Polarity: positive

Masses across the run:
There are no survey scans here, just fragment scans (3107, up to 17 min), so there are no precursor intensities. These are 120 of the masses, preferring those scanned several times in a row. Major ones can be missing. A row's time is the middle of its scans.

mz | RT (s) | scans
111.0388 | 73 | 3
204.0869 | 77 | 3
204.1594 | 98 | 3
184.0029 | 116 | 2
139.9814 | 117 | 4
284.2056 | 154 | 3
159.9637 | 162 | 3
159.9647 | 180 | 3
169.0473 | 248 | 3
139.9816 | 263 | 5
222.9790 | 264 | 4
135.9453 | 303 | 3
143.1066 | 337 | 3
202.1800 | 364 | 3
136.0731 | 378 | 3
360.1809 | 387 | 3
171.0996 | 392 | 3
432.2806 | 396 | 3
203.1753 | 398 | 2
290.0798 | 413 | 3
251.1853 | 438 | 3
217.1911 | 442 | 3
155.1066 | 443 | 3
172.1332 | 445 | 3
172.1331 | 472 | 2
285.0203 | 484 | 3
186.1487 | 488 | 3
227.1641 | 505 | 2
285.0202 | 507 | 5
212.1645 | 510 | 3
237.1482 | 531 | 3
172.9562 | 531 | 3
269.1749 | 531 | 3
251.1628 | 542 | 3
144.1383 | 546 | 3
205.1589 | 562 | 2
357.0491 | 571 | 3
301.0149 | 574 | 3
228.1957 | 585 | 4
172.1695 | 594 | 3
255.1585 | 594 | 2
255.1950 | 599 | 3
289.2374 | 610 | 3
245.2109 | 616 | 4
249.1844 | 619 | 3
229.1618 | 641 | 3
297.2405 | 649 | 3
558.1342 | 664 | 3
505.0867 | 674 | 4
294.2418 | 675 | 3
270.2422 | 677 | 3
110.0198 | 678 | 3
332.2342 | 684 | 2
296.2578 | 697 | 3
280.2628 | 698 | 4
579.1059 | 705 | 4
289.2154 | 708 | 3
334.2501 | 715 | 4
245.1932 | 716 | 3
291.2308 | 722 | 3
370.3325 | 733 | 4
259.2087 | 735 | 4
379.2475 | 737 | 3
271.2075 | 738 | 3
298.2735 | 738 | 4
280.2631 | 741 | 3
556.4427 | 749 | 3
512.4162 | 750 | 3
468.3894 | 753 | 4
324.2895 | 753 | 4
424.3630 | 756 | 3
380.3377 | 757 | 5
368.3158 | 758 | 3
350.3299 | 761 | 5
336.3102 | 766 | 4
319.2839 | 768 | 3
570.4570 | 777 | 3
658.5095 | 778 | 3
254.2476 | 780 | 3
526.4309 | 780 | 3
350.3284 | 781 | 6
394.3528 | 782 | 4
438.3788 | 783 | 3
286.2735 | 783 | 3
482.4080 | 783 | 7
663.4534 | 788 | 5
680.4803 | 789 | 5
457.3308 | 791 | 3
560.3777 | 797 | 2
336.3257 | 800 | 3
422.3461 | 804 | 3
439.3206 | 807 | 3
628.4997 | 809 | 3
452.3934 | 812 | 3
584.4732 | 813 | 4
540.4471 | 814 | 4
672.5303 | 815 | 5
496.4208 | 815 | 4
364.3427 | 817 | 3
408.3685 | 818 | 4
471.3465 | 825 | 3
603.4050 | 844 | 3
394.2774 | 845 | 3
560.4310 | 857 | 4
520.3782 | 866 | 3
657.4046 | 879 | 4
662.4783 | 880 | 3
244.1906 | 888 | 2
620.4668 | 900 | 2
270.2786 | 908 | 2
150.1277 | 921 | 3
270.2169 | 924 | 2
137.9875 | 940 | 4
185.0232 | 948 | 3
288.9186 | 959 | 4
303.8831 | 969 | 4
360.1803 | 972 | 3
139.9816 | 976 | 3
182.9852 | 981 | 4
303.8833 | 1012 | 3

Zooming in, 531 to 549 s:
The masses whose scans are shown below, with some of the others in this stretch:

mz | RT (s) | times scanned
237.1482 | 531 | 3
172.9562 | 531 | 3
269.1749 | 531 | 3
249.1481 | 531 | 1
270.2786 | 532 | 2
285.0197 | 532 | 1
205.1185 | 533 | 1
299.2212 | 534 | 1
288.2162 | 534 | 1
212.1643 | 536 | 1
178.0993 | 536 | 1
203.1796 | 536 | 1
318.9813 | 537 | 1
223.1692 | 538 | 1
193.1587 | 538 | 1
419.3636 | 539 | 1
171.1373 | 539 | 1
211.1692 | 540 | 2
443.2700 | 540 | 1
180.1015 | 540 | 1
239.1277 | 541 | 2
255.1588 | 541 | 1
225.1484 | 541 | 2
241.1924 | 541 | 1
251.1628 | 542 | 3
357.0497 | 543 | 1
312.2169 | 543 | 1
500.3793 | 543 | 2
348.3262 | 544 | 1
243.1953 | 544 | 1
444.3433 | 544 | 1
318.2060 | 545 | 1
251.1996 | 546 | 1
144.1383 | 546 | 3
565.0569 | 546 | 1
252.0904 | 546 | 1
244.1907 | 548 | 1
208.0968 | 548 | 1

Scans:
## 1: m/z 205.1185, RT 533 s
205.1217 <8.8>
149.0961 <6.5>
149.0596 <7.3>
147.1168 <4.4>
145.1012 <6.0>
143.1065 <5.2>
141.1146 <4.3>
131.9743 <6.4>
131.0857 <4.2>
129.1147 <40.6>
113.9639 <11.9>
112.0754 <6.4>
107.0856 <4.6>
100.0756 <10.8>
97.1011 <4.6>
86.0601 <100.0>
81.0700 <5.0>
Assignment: C8H17N2O4+; most likely C8H16N2O4 as [M+H]+. No structure assigned. (p = 0.90).
Assigned peaks: 112.0754 C6H10NO+ loss of C2H7NO3 | 100.0756 C5H10NO+ | 97.1011 C7H13+ | 86.0601 C4H8NO+ | 81.0700 C6H9+
Possible structures for C8H16N2O4 [M+H]+ (probability): 0.24 (8-amino-8-oxooctyl) nitrate, NC(=O)CCCCCCCO[N+](=O)[O-] | 0.76 none of these

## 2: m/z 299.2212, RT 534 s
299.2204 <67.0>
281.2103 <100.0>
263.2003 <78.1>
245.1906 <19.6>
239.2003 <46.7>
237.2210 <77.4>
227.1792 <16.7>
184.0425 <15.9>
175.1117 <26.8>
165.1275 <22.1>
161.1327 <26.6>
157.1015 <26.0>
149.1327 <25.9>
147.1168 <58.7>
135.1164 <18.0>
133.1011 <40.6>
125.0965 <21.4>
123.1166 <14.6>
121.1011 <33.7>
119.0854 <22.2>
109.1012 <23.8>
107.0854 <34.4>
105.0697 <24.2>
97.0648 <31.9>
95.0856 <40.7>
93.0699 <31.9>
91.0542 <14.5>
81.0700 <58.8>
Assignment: The ion is best explained as C17H31O4+.
Assigned peaks: 299.2204 C17H31O4+ precursor | 281.2103 C17H29O3+ loss of H2O | 263.2003 C17H27O2+ loss of 2 H2O | 245.1906 C17H25O+ loss of 3 H2O | 239.2003 C15H27O2+ loss of C2H4O2 | 237.2210 C16H29O+ loss of CH2O3 | 227.1792 C17H23+ | 165.1275 C11H17O+ | 161.1327 C12H17+ | 157.1015 C12H13+ | 149.1327 C11H17+ | 147.1168 C11H15+ | 135.1164 C10H15+ | 133.1011 C10H13+ | 125.0965 C8H13O+ | 123.1166 C9H15+ | 121.1011 C9H13+ | 119.0854 C9H11+ | 109.1012 C8H13+ | 107.0854 C8H11+ | 105.0697 C8H9+ | 97.0648 C6H9O+ | 95.0856 C7H11+ | 93.0699 C7H9+ | 91.0542 C7H7+ | 81.0700 C6H9+

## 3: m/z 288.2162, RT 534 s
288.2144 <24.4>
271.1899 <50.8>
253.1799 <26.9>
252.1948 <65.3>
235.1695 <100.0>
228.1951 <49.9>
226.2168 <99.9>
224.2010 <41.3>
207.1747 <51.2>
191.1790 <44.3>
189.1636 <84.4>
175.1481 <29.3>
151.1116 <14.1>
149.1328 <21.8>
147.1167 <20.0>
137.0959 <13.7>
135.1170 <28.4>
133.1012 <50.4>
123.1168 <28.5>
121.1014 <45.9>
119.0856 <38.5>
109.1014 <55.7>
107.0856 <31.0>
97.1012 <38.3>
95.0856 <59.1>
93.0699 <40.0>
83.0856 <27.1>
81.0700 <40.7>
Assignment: Ion formula C15H30NO4+; adduct and structure open. (p = 0.98).
Assigned peaks: 288.2144 C15H30NO4+ precursor | 271.1899 C15H27O4+ loss of NH3 | 253.1799 C15H25O3+ loss of H2O + NH3 | 252.1948 C15H26NO2+ loss of 2 H2O | 235.1695 C15H23O2+ loss of 2 H2O + NH3 | 228.1951 C13H26NO2+ loss of C2H4O2 | 226.2168 C14H28NO+ loss of CH2O3 | 224.2010 C14H26NO+ loss of CH2O2 + H2O | 207.1747 C14H23O+ | 191.1790 C14H23+ | 189.1636 C14H21+ | 175.1481 C13H19+ | 151.1116 C10H15O+ | 149.1328 C11H17+ | 147.1167 C11H15+ | 137.0959 C9H13O+ | 135.1170 C10H15+ | 133.1012 C10H13+ | 123.1168 C9H15+ | 121.1014 C9H13+ | 119.0856 C9H11+ | 109.1014 C8H13+ | 107.0856 C8H11+ | 97.1012 C7H13+ | 95.0856 C7H11+ | 93.0699 C7H9+ | 83.0856 C6H11+ | 81.0700 C6H9+

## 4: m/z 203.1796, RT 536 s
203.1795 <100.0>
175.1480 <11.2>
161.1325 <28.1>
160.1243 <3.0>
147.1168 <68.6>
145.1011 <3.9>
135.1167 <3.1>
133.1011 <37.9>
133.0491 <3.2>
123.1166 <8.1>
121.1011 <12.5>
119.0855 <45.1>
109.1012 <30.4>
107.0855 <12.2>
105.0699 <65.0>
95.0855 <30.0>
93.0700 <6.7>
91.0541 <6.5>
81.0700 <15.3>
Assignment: Ion formula C15H23+; adduct and structure open. (p = 1.00).
Assigned peaks: 203.1795 C15H23+ precursor | 175.1480 C13H19+ loss of C2H4 | 161.1325 C12H17+ loss of C3H6 | 147.1168 C11H15+ loss of C4H8 | 145.1011 C11H13+ loss of C4H10 | 135.1167 C10H15+ loss of C5H8 | 133.1011 C10H13+ loss of C5H10 | 123.1166 C9H15+ loss of C6H8 | 121.1011 C9H13+ loss of C6H10 | 119.0855 C9H11+ loss of C6H12 | 109.1012 C8H13+ loss of C7H10 | 107.0855 C8H11+ loss of C7H12 | 105.0699 C8H9+ loss of C7H14 | 95.0855 C7H11+ | 93.0700 C7H9+ | 91.0541 C7H7+ | 81.0700 C6H9+

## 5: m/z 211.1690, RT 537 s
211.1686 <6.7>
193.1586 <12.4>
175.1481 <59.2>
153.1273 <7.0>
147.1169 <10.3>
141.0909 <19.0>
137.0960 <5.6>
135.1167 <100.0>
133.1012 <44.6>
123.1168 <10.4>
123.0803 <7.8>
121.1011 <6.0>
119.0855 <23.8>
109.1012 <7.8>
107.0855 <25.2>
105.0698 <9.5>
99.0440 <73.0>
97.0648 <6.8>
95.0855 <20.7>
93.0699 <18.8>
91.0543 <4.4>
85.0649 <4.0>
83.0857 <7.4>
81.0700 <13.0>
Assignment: C13H23O2+; most likely C13H22O2 as [M+H]+. No structure assigned. (p = 0.97).
Assigned peaks: 211.1686 C13H23O2+ precursor | 193.1586 C13H21O+ loss of H2O | 175.1481 C13H19+ loss of 2 H2O | 153.1273 C10H17O+ loss of C3H6O | 147.1169 C11H15+ | 141.0909 C8H13O2+ loss of C5H10 | 137.0960 C9H13O+ loss of C4H10O | 135.1167 C10H15+ loss of C3H8O2 | 133.1012 C10H13+ | 123.1168 C9H15+ loss of C4H8O2 | 123.0803 C8H11O+ loss of C5H12O | 121.1011 C9H13+ loss of C4H10O2 | 109.1012 C8H13+ | 107.0855 C8H11+ | 105.0698 C8H9+ | 99.0440 C5H7O2+ | 97.0648 C6H9O+ | 95.0855 C7H11+ | 93.0699 C7H9+ | 91.0543 C7H7+ | 85.0649 C5H9O+ | 83.0857 C6H11+ | 81.0700 C6H9+

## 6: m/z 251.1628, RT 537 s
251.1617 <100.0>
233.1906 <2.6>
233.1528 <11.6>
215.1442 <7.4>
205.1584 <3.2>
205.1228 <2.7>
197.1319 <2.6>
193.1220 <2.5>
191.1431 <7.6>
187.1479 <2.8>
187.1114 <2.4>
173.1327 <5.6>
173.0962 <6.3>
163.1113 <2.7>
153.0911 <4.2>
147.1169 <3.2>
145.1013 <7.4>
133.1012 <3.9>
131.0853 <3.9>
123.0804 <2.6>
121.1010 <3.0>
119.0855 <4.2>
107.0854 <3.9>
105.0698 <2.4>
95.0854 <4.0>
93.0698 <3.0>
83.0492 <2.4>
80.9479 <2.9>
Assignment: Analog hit: Walleminone | C=C1CC(O)C(O)C(C)C(=O)CC2C1CC2(C)C | [M+H-H2O]+ | delta +15.9949 | +O. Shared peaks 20, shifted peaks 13. Ion formula C15H23O3+. The formula is firmer than the structure.
Assigned peaks: 251.1617 C15H23O3+ precursor | 233.1528 C15H21O2+ loss of H2O | 215.1442 C15H19O+ loss of 2 H2O | 205.1584 C14H21O+ loss of CH2O2 | 193.1220 C12H17O2+ loss of C3H6O | 191.1431 C13H19O+ loss of C2H4O2 | 187.1114 C13H15O+ | 173.1327 C13H17+ loss of C2H6O3 | 173.0962 C12H13O+ | 163.1113 C11H15O+ loss of C4H8O2 | 153.0911 C9H13O2+ loss of C6H10O | 147.1169 C11H15+ | 145.1013 C11H13+ | 133.1012 C10H13+ | 131.0853 C10H11+ | 123.0804 C8H11O+ | 121.1010 C9H13+ | 119.0855 C9H11+ | 107.0854 C8H11+ | 105.0698 C8H9+ | 95.0854 C7H11+ | 93.0698 C7H9+ | 83.0492 C5H7O+

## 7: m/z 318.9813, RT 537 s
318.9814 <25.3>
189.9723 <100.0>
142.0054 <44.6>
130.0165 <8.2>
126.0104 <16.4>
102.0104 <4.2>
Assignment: C10H9Cl2N4O2S+; most likely C10H8Cl2N4O2S as [M+H]+. No structure assigned. (p = 1.00). Class: Benzene and substituted derivatives.
Assigned peaks: 318.9814 C10H9Cl2N4O2S+ precursor | 189.9723 C6H5ClNO2S+ | 142.0054 C6H5ClNO+ | 130.0165 C4H5ClN3+ | 126.0104 C6H5ClN+ | 102.0104 C4H5ClN+
Possible structures for C10H8Cl2N4O2S [M+H]+ (probability): 0.15 Nc1ccc(S(=O)(=O)Nc2ccc(Cl)nn2)cc1Cl (in silico) | 0.05 Nc1ccc(S(=O)(=O)Nc2cncc(Cl)n2)cc1Cl (in silico) | 0.80 none of these

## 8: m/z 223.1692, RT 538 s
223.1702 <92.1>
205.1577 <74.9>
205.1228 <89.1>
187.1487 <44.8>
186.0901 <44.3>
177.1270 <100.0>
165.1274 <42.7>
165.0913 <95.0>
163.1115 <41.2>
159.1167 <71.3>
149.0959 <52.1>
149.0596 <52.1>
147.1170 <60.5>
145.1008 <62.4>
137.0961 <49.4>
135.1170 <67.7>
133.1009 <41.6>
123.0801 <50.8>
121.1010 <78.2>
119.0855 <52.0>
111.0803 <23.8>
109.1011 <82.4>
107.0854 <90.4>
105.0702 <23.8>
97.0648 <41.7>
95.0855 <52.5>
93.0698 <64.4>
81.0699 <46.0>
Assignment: Ion formula C14H23O2+; adduct and structure open. (p = 0.99).
Assigned peaks: 223.1702 C14H23O2+ precursor | 205.1577 C14H21O+ loss of H2O | 187.1487 C14H19+ loss of 2 H2O | 177.1270 C12H17O+ loss of C2H6O | 165.1274 C11H17O+ loss of C3H6O | 165.0913 C10H13O2+ loss of C4H10 | 163.1115 C11H15O+ loss of C3H8O | 159.1167 C12H15+ | 149.0959 C10H13O+ loss of C4H10O | 147.1170 C11H15+ loss of C3H8O2 | 145.1008 C11H13+ | 137.0961 C9H13O+ loss of C5H10O | 135.1170 C10H15+ loss of C4H8O2 | 133.1009 C10H13+ loss of C4H10O2 | 123.0801 C8H11O+ | 121.1010 C9H13+ | 119.0855 C9H11+ | 111.0803 C7H11O+ | 109.1011 C8H13+ | 107.0854 C8H11+ | 105.0702 C8H9+ | 97.0648 C6H9O+ | 95.0855 C7H11+ | 93.0698 C7H9+ | 81.0699 C6H9+

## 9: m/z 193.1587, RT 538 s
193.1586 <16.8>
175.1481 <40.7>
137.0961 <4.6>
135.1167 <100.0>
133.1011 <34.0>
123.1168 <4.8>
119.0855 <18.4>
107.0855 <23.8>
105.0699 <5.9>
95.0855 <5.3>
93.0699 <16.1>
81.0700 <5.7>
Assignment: Appears at about the same time as scan 5, and the two masses fit one molecule, C13H22O2, as [M+H]+ there and [M+H-H2O]+ here. That would make the ion C13H21O+.
Assigned peaks: 193.1586 C13H21O+ precursor | 175.1481 C13H19+ loss of H2O | 137.0961 C9H13O+ loss of C4H8 | 135.1167 C10H15+ loss of C3H6O | 133.1011 C10H13+ loss of C3H8O | 123.1168 C9H15+ loss of C4H6O | 119.0855 C9H11+ loss of C4H10O | 107.0855 C8H11+ loss of C5H10O | 105.0699 C8H9+ loss of C5H12O | 95.0855 C7H11+ loss of C6H10O | 93.0699 C7H9+ | 81.0700 C6H9+
Possible structures for C13H20O [M+H]+ (probability): 0.05 Ionone, CC(=O)C=CC1C(C)=CCCC1(C)C | 0.05 1-(3-methyl-6-prop-1-en-2-ylcyclohex-2-en-1-yl)propan-2-one, C=C(C)C1CCC(C)=CC1CC(C)=O | 0.04 pseudoionone, CC(=O)C=CC=C(C)CCC=C(C)C | 0.86 none of these

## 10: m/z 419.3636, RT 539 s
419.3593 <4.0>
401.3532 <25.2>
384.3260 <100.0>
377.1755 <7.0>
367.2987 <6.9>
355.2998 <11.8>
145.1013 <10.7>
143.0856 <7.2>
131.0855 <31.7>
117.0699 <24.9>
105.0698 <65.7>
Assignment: C26H47N2O2+; most likely C26H46N2O2 as [M+H]+. No structure assigned. (p = 0.85).
Assigned peaks: 419.3593 C26H47N2O2+ precursor | 401.3532 C26H45N2O+ loss of H2O | 384.3260 C26H42NO+ loss of H2O + NH3 | 355.2998 C25H39O+ | 145.1013 C11H13+ | 143.0856 C11H11+ | 131.0855 C10H11+ | 117.0699 C9H9+ | 105.0698 C8H9+

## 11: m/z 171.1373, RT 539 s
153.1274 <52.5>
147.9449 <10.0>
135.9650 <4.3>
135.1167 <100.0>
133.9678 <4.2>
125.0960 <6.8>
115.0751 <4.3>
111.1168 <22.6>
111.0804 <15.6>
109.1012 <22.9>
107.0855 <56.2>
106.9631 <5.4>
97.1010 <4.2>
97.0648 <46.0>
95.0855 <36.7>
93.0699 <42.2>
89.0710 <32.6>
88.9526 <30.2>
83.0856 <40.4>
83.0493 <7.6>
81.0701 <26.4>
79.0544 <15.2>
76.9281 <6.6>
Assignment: C10H19O2+; most likely C10H18O2 as [M+H]+. No structure assigned. (p = 0.95).
Assigned peaks: 153.1274 C10H17O+ loss of H2O | 135.1167 C10H15+ loss of 2 H2O | 125.0960 C8H13O+ loss of C2H6O | 115.0751 C6H11O2+ loss of C4H8 | 111.1168 C8H15+ loss of C2H4O2 | 111.0804 C7H11O+ loss of C3H8O | 109.1012 C8H13+ loss of C2H6O2 | 107.0855 C8H11+ | 97.1010 C7H13+ loss of C3H6O2 | 97.0648 C6H9O+ loss of C4H10O | 95.0855 C7H11+ loss of C3H8O2 | 93.0699 C7H9+ | 83.0856 C6H11+ loss of C4H8O2 | 83.0493 C5H7O+ loss of C5H12O | 81.0701 C6H9+ loss of C4H10O2 | 79.0544 C6H7+
Possible structures for C10H18O2 [M+H]+ (probability): 0.21 3-propan-2-ylheptane-2,6-dione, CC(=O)CCC(C(C)=O)C(C)C | 0.08 delta-Decalactone, CCCCCC1CCCC(=O)O1 | 0.04 decane-2,9-dione, CC(=O)CCCCCCC(C)=O | 0.67 none of these

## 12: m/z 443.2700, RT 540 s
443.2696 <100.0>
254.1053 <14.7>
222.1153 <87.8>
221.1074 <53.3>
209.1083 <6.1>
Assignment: Tentative formulas, best first: C29H35N2O2+, score 0.21.

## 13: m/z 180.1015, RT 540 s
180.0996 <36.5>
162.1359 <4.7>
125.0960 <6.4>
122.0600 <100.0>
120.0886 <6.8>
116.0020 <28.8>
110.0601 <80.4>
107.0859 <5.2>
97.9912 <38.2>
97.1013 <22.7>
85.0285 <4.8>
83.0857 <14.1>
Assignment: C10H14NO2+; most likely C10H13NO2 as [M+H]+. No structure assigned. (p = 0.86).
Assigned peaks: 125.0960 C8H13O+ loss of C2HNO | 122.0600 C7H8NO+ loss of C3H6O | 110.0601 C6H8NO+ loss of C4H6O | 107.0859 C8H11+ loss of C2H3NO2 | 97.1013 C7H13+ loss of C3HNO2 | 85.0285 C4H5O2+ loss of C6H9N | 83.0857 C6H11+ loss of C4H3NO2

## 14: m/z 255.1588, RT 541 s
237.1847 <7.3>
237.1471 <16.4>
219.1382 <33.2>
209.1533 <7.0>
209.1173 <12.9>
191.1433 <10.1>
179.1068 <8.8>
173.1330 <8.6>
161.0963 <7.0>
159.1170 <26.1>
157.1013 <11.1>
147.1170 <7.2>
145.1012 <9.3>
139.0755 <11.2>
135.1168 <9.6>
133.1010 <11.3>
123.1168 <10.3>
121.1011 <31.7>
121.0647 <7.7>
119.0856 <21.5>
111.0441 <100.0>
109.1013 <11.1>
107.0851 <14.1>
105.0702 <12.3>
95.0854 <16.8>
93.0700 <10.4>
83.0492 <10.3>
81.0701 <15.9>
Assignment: C14H23O4+; most likely C14H22O4 as [M+H]+. No structure assigned. (p = 0.94).
Assigned peaks: 219.1382 C14H19O2+ loss of 2 H2O | 209.1533 C13H21O2+ loss of CH2O2 | 209.1173 C12H17O3+ loss of C2H6O | 191.1433 C13H19O+ loss of CH2O2 + H2O | 179.1068 C11H15O2+ loss of C3H8O2 | 173.1330 C13H17+ | 161.0963 C11H13O+ | 159.1170 C12H15+ | 157.1013 C12H13+ | 147.1170 C11H15+ | 145.1012 C11H13+ | 139.0755 C8H11O2+ | 135.1168 C10H15+ | 133.1010 C10H13+ | 123.1168 C9H15+ | 121.1011 C9H13+ | 121.0647 C8H9O+ | 119.0856 C9H11+ | 111.0441 C6H7O2+ | 109.1013 C8H13+ | 107.0851 C8H11+ | 105.0702 C8H9+ | 95.0854 C7H11+ | 93.0700 C7H9+ | 83.0492 C5H7O+ | 81.0701 C6H9+

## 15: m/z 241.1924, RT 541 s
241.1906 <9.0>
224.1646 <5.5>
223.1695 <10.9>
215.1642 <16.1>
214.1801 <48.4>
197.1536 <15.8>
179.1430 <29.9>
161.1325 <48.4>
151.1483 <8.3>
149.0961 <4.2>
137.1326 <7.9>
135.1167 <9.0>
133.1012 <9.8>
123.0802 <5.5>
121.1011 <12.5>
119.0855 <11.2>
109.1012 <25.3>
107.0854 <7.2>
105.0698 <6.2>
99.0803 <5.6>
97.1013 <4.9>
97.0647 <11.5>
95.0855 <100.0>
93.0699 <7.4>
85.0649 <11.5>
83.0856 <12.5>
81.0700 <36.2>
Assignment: Level 3: related to the [M]+ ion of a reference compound, C[N+]12CCCCC1C(COC(=O)CCN)CCC2, with -CH2 (-14.0157 Da). 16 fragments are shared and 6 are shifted. That gives C13H25N2O2+. Treat the relationship as a lead only.
Assigned peaks: 241.1906 C13H25N2O2+ precursor | 224.1646 C13H22NO2+ loss of NH3 | 214.1801 C12H24NO2+ loss of HCN | 197.1536 C12H21O2+ loss of CH4N2 | 179.1430 C12H19O+ loss of CH6N2O | 161.1325 C12H17+ | 133.1012 C10H13+ | 121.1011 C9H13+ | 119.0855 C9H11+ | 109.1012 C8H13+ | 107.0854 C8H11+ | 105.0698 C8H9+ | 97.1013 C7H13+ | 97.0647 C6H9O+ | 95.0855 C7H11+ | 93.0699 C7H9+ | 85.0649 C5H9O+ | 83.0856 C6H11+ | 81.0700 C6H9+

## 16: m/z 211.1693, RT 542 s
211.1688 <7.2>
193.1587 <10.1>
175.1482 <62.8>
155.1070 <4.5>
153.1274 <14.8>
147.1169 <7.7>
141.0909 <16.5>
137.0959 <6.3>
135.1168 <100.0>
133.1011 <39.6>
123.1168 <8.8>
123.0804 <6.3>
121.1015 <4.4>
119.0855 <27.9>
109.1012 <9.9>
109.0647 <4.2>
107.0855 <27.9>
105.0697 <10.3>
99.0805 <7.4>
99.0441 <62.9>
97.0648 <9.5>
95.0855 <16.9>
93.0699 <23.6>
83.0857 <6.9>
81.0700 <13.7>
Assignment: Ion formula C13H23O2+; adduct and structure open. (p = 1.00).
Assigned peaks: 211.1688 C13H23O2+ precursor | 193.1587 C13H21O+ loss of H2O | 175.1482 C13H19+ loss of 2 H2O | 155.1070 C9H15O2+ loss of C4H8 | 153.1274 C10H17O+ loss of C3H6O | 147.1169 C11H15+ | 141.0909 C8H13O2+ loss of C5H10 | 137.0959 C9H13O+ loss of C4H10O | 135.1168 C10H15+ loss of C3H8O2 | 133.1011 C10H13+ | 123.1168 C9H15+ loss of C4H8O2 | 123.0804 C8H11O+ loss of C5H12O | 121.1015 C9H13+ loss of C4H10O2 | 109.1012 C8H13+ | 109.0647 C7H9O+ | 107.0855 C8H11+ | 105.0697 C8H9+ | 99.0805 C6H11O+ | 99.0441 C5H7O2+ | 97.0648 C6H9O+ | 95.0855 C7H11+ | 93.0699 C7H9+ | 83.0857 C6H11+ | 81.0700 C6H9+

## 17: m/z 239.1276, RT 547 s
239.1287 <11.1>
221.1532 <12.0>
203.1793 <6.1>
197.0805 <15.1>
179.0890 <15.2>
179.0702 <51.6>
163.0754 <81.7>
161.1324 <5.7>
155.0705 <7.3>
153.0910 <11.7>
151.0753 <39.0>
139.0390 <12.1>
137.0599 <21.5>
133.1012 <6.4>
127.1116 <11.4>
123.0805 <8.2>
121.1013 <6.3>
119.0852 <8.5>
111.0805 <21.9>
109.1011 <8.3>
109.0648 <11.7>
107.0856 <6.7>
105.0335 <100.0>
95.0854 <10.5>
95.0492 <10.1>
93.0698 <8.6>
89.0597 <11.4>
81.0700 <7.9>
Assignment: C13H19O4+; most likely C13H18O4 as [M+H]+. No structure assigned. (p = 0.92).
Assigned peaks: 239.1287 C13H19O4+ precursor | 197.0805 C10H13O4+ loss of C3H6 | 179.0702 C10H11O3+ loss of C3H8O | 163.0754 C10H11O2+ loss of C3H8O2 | 161.1324 C12H17+ loss of CH2O4 | 155.0705 C8H11O3+ loss of C5H8O | 153.0910 C9H13O2+ loss of C4H6O2 | 151.0753 C9H11O2+ loss of C4H8O2 | 139.0390 C7H7O3+ | 137.0599 C8H9O2+ | 133.1012 C10H13+ | 127.1116 C8H15O+ | 123.0805 C8H11O+ | 121.1013 C9H13+ | 119.0852 C9H11+ | 111.0805 C7H11O+ | 109.1011 C8H13+ | 109.0648 C7H9O+ | 107.0856 C8H11+ | 105.0335 C7H5O+ | 95.0854 C7H11+ | 95.0492 C6H7O+ | 93.0698 C7H9+ | 89.0597 C4H9O2+ | 81.0700 C6H9+

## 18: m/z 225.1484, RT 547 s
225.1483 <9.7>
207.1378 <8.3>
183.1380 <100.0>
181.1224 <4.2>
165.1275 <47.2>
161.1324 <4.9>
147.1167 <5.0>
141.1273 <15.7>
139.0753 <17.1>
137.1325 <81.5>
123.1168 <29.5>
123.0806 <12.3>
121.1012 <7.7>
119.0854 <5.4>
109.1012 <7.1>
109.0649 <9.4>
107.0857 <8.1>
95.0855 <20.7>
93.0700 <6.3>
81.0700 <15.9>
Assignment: Ion formula C13H21O3+; adduct and structure open. (p = 1.00).
Assigned peaks: 225.1483 C13H21O3+ precursor | 207.1378 C13H19O2+ loss of H2O | 183.1380 C11H19O2+ loss of C2H2O | 181.1224 C11H17O2+ loss of C2H4O | 165.1275 C11H17O+ loss of C2H4O2 | 161.1324 C12H17+ loss of CH2O2 + H2O | 147.1167 C11H15+ loss of C2H6O3 | 141.1273 C9H17O+ loss of C4H4O2 | 139.0753 C8H11O2+ loss of C5H10O | 137.1325 C10H17+ loss of C3H4O3 | 123.1168 C9H15+ | 123.0806 C8H11O+ | 121.1012 C9H13+ | 119.0854 C9H11+ | 109.1012 C8H13+ | 109.0649 C7H9O+ | 107.0857 C8H11+ | 95.0855 C7H11+ | 93.0700 C7H9+ | 81.0700 C6H9+

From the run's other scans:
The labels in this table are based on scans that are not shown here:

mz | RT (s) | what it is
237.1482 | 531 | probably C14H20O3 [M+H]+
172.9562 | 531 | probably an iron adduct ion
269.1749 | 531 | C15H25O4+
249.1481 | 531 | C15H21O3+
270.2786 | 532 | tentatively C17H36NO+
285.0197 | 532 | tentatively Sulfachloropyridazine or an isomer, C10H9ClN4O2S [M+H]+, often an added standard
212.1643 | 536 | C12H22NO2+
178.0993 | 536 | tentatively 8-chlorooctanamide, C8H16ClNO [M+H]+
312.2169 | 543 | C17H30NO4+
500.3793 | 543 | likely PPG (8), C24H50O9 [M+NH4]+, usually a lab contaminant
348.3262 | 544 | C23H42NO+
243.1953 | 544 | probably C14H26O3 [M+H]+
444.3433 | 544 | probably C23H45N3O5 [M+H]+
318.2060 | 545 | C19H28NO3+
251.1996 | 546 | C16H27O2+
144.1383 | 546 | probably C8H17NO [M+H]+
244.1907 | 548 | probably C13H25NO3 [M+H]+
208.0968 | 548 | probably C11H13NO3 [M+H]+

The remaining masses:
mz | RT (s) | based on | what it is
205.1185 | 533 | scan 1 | probably C8H16N2O4 [M+H]+
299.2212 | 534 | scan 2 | C17H31O4+
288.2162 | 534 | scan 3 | C15H30NO4+
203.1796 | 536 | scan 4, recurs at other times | C15H23+ (perhaps background, or a peak's tail)
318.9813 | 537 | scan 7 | probably C10H8Cl2N4O2S [M+H]+
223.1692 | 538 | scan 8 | C14H23O2+
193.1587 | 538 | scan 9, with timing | probably [M+H-H2O]+ of the molecule that gives 211.1692 (C13H22O2)
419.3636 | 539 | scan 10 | probably C26H46N2O2 [M+H]+
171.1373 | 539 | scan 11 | probably C10H18O2 [M+H]+
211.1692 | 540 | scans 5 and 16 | probably C13H22O2 [M+H]+
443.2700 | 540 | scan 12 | unlabelled
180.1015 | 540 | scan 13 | probably C10H13NO2 [M+H]+
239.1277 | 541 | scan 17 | probably C13H18O4 [M+H]+
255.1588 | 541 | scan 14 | probably C14H22O4 [M+H]+
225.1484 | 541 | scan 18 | C13H21O3+
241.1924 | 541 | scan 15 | C13H25N2O2+
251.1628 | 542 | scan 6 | C15H23O3+
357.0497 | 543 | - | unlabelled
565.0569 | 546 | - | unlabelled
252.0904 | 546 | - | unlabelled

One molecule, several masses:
- At 540 s, 2 masses probably come from one molecule, C13H22O2: 211.1692 [M+H]+ and 193.1587 [M+H-H2O]+.